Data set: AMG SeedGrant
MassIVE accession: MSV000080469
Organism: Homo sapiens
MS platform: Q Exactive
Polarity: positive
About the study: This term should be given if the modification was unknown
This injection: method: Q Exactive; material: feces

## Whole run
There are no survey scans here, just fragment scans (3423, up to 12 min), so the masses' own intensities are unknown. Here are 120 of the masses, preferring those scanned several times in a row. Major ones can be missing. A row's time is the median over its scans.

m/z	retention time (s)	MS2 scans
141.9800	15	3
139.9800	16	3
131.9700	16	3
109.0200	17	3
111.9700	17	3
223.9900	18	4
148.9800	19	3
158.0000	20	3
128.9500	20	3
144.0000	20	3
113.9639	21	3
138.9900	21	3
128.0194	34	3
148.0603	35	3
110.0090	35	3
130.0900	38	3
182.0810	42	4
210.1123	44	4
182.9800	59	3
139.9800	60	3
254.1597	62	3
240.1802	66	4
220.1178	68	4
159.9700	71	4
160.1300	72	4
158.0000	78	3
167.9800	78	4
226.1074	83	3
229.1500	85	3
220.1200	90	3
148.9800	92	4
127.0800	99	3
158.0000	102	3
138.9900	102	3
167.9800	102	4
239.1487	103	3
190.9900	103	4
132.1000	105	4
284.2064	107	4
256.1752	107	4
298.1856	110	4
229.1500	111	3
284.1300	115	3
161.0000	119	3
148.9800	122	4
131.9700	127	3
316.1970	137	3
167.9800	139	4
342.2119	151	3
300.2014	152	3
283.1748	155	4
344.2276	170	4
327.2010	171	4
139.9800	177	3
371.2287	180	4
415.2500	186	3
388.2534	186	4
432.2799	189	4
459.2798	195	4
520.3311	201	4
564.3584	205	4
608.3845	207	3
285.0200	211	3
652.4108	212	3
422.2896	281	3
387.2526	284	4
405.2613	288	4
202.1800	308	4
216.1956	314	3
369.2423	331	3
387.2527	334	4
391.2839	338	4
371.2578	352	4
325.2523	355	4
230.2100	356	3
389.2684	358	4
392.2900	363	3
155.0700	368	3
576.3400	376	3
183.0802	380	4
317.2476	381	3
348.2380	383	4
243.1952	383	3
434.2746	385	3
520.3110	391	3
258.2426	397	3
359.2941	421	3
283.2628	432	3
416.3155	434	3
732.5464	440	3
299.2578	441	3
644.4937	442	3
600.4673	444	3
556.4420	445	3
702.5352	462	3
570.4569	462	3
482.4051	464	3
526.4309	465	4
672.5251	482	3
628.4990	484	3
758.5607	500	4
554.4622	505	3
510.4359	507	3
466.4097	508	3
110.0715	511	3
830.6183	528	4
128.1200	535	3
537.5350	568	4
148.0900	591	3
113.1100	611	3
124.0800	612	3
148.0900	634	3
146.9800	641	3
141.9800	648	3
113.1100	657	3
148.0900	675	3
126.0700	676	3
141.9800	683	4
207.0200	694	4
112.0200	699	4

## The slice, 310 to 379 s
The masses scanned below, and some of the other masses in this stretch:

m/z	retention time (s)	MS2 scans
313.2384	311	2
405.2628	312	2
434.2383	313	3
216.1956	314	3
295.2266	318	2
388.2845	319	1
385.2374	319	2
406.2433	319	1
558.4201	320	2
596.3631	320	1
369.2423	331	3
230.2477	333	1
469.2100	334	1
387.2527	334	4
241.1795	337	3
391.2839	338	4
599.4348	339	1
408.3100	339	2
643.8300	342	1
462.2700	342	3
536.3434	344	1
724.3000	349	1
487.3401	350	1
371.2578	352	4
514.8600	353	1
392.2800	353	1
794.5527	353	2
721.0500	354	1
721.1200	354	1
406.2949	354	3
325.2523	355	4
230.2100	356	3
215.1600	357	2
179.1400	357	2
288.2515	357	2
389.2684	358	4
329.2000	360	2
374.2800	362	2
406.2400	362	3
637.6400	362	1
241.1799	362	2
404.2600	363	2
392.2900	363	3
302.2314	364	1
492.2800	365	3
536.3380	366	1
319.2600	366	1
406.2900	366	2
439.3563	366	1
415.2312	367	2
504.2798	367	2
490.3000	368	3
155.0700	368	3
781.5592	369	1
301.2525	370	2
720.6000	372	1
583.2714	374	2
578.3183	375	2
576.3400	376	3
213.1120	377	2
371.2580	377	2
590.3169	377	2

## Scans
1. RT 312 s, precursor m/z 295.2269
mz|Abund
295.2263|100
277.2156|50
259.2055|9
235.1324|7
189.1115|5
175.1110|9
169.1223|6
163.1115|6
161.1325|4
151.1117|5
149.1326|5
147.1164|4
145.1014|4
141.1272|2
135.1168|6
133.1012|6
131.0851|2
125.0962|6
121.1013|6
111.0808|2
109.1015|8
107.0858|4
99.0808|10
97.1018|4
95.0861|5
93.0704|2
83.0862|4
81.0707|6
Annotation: Level 3: C18H30O3 | [M+H]+ | FA 18:3;O or isomer. The places of the oxygens and of any double bond are not determined.

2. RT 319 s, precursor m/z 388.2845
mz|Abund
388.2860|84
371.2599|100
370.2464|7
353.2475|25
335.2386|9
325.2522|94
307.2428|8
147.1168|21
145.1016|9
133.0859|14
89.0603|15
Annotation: Fragments with one fitting formula: 147.1168 C11H15+, 145.1016 C11H13+, 89.0603 C4H9O2+. Often a marker: 89.0603 (polyethylene glycol unit); isomers are possible.

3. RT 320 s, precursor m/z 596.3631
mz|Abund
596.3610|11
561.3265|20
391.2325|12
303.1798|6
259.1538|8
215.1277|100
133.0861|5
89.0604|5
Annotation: Fragments with one fitting formula: 89.0604 C4H9O2+.

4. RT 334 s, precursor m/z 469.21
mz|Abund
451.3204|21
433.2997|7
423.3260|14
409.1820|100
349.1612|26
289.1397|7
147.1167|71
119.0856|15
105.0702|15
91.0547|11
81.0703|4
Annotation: Fragments with one fitting formula: 147.1167 C11H15+, 119.0856 C9H11+, 105.0702 C8H9+, 91.0547 C7H7+.

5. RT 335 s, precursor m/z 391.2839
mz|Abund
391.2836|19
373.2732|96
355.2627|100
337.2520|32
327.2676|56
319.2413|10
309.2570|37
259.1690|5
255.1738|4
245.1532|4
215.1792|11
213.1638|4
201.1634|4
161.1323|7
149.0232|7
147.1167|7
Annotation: 12-Ketolithocholic acid, C24H38O4, [M+H]+, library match (level 2). SMILES CC(CCC(=O)O)C1CCC2C3CCC4CC(O)CCC4(C)C3CC(=O)C12C Regioisomers cannot be ruled out by MS2.

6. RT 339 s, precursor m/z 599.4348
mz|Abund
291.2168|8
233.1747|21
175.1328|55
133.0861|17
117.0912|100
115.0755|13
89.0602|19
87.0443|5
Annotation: Fragments with one fitting formula: 117.0912 C6H13O2+, 115.0755 C6H11O2+, 89.0602 C4H9O2+. Often a marker: 89.0602 (polyethylene glycol unit); isomers are possible.

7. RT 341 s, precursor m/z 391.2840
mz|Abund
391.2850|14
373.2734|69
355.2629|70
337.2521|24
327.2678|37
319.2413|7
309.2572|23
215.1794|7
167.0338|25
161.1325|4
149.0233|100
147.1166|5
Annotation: Level 2: 12-Ketolithocholic acid | C24H38O4 | [M+H]+ | CC(CCC(=O)O)C1CCC2C3CCC4CC(O)CCC4(C)C3CC(=O)C12C

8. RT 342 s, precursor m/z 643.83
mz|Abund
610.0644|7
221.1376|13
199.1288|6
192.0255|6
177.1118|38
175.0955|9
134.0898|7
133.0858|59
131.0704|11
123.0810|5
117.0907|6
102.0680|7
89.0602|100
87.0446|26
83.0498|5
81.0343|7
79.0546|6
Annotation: Fragments with one fitting formula: 131.0704 C6H11O3+, 89.0602 C4H9O2+, 87.0446 C4H7O2+, 81.0343 C5H5O+, 79.0546 C6H7+. Often a marker: 89.0602 (polyethylene glycol unit); isomers are possible.

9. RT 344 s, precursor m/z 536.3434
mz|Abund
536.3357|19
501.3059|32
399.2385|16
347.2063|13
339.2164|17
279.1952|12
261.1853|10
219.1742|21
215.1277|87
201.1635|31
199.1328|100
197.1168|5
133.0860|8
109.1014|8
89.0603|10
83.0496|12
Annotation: Fragments with one fitting formula: 109.1014 C8H13+, 89.0603 C4H9O2+, 83.0496 C5H7O+.

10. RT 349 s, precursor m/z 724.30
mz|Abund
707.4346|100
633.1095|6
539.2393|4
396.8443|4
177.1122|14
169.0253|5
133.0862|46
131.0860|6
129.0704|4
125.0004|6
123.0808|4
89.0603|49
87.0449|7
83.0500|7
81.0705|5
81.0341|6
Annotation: Fragments with one fitting formula: 131.0860 C10H11+, 89.0603 C4H9O2+, 87.0449 C4H7O2+, 83.0500 C5H7O+, 81.0341 C5H5O+. Often a marker: 89.0603 (polyethylene glycol unit); isomers are possible.

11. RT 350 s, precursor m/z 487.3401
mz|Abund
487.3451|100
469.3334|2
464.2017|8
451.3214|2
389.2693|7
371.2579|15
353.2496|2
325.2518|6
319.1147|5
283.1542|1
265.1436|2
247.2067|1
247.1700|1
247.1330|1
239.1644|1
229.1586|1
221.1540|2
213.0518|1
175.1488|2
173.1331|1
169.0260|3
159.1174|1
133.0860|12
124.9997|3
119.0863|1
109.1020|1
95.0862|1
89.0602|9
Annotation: Fragments with one fitting formula: 173.1331 C13H17+, 109.1020 C8H13+, 95.0862 C7H11+, 89.0602 C4H9O2+. Often a marker: 89.0602 (polyethylene glycol unit); isomers are possible.

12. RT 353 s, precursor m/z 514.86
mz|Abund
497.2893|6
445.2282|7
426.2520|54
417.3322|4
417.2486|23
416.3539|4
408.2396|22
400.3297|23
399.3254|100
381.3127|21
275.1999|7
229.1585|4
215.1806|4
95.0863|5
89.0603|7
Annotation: Fragments with one fitting formula: 95.0863 C7H11+, 89.0603 C4H9O2+.

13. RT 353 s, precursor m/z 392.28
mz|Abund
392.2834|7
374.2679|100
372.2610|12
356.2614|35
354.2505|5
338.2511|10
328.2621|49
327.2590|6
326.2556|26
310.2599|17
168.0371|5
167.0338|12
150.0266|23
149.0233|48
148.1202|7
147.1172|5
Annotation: Fragments with one fitting formula: 147.1172 C11H15+.

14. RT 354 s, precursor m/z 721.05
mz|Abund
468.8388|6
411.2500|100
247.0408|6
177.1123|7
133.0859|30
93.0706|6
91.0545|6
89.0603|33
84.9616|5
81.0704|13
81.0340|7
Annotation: Fragments with one fitting formula: 93.0706 C7H9+, 91.0545 C7H7+, 89.0603 C4H9O2+, 81.0704 C6H9+, 81.0340 C5H5O+. Often a marker: 89.0603 (polyethylene glycol unit); isomers are possible.

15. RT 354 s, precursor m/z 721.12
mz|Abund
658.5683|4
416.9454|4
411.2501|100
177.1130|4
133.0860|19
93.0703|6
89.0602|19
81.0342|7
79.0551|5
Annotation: Fragments with one fitting formula: 93.0703 C7H9+, 89.0602 C4H9O2+, 81.0342 C5H5O+. Often a marker: 89.0602 (polyethylene glycol unit); isomers are possible.

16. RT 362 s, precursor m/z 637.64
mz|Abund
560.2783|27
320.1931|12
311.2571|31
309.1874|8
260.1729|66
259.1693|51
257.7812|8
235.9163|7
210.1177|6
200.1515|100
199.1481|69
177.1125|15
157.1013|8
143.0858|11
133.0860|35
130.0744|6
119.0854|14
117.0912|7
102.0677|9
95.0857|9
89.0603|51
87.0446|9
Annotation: Fragments with one fitting formula: 143.0858 C11H11+, 119.0854 C9H11+, 95.0857 C7H11+, 89.0603 C4H9O2+, 87.0446 C4H7O2+. Often a marker: 89.0603 (polyethylene glycol unit); isomers are possible.

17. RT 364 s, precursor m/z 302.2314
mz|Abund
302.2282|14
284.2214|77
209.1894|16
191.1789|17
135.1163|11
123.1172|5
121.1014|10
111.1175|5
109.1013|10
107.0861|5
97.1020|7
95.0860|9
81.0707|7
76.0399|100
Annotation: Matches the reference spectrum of 3-hydroxytetradecanoyl glycine. Formula C16H31NO4, ion [M+H]+, structure CCCCCCCCCCCC(O)CC(=O)NCC(=O)O. Branching and double-bond position are not determined by this spectrum.

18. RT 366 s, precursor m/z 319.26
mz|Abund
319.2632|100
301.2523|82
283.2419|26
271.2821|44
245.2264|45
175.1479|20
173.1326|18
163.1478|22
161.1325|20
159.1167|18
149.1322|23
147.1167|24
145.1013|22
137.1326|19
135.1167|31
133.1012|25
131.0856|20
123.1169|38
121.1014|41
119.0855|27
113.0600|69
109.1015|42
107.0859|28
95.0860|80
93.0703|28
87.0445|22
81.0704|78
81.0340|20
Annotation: Fragments with one fitting formula: 123.1169 C9H15+, 113.0600 C6H9O2+, 109.1015 C8H13+, 95.0860 C7H11+, 81.0704 C6H9+.

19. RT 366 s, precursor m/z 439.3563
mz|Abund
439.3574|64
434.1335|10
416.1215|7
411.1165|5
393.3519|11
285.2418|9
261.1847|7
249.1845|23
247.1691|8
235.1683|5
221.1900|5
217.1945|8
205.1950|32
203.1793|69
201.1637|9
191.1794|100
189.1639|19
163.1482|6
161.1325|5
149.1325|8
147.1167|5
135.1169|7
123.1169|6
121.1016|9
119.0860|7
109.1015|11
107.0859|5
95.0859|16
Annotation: [M+H-H2O]+ of Oleanolic acid (C30H48O3); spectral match. CC1(C)CCC2(C(=O)O)CCC3(C)C(=CCC4C5(C)CCC(O)C(C)(C)C5CCC43C)C2C1 The isomer Ursolic acid (CC1CCC2(C(=O)O)CCC3(C)C(=CCC4C5(C)CCC(O)C(C)(C)C5CCC43C)C2C1C) fits about as well.

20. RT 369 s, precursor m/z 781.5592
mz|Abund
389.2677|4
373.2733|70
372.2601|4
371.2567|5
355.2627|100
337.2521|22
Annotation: Level 3: C24H38O4 | [2M+H]+ | CC(CCC(=O)O)C1CCC2C3CC(=O)C4CC(O)CCC4(C)C3CCC12C or isomer

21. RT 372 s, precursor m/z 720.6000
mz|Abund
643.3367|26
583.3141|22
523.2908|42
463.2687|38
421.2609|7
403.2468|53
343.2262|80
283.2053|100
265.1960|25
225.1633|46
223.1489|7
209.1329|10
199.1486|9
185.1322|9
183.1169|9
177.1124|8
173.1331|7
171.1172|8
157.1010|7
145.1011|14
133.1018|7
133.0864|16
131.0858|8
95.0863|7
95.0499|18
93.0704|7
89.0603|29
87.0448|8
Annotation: Fragments with one fitting formula: 171.1172 C13H15+, 145.1011 C11H13+, 95.0499 C6H7O+, 89.0603 C4H9O2+, 87.0448 C4H7O2+. Often a marker: 89.0603 (polyethylene glycol unit); isomers are possible.

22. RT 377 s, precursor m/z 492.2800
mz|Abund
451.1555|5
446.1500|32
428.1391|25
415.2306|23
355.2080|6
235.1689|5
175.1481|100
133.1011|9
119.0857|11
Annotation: Fragments with one fitting formula: 119.0857 C9H11+.

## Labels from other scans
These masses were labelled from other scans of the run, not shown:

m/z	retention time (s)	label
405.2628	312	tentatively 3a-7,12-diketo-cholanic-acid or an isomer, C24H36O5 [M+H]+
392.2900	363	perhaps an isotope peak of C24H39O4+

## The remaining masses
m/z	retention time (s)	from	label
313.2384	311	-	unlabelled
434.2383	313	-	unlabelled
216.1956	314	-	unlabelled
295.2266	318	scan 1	tentatively FA 18:3;O or an isomer, C18H30O3 [M+H]+
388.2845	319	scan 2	unlabelled
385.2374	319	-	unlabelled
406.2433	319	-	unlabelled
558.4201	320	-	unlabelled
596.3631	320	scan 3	unlabelled
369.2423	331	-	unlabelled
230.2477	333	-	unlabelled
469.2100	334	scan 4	unlabelled
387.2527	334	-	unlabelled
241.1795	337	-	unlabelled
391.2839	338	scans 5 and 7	putatively 12-Ketolithocholic acid, C24H38O4 [M+H]+
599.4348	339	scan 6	unlabelled
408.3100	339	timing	probably [M+NH4]+ of the molecule that gives 391.2839 (putatively 12-Ketolithocholic acid)
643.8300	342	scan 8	unlabelled
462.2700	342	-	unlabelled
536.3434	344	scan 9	unlabelled
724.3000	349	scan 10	unlabelled
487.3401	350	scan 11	unlabelled
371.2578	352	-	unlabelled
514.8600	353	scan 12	unlabelled
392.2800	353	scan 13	unlabelled
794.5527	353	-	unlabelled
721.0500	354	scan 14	unlabelled
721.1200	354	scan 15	unlabelled
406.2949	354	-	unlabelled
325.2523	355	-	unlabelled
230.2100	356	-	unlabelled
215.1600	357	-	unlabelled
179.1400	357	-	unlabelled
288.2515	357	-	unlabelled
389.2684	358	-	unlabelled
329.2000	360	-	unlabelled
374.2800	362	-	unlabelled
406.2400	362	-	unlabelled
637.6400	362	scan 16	unlabelled
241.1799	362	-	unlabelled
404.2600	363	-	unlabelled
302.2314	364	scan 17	putatively 3-hydroxytetradecanoyl glycine or an isomer, C16H31NO4 [M+H]+
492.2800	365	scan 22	unlabelled
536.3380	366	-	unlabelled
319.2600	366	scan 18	unlabelled
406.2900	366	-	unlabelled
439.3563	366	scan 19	putatively Oleanolic acid or an isomer, C30H48O3 [M+H-H2O]+
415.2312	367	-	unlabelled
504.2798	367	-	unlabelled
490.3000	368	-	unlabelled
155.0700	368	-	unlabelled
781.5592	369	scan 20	tentatively CC(CCC(=O)O)C1CCC2C3CC(=O)C4CC(O)CCC4(C)C3CCC12C or an isomer, C24H38O4 [2M+H]+
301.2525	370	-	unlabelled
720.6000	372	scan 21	unlabelled
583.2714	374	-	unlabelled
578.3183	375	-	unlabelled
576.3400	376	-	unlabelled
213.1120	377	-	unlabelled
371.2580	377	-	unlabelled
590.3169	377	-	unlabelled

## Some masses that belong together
- At 338 s, 2 masses probably come from one molecule, putatively 12-Ketolithocholic acid (C24H38O4): 391.2839 [M+H]+ and 408.3100 [M+NH4]+.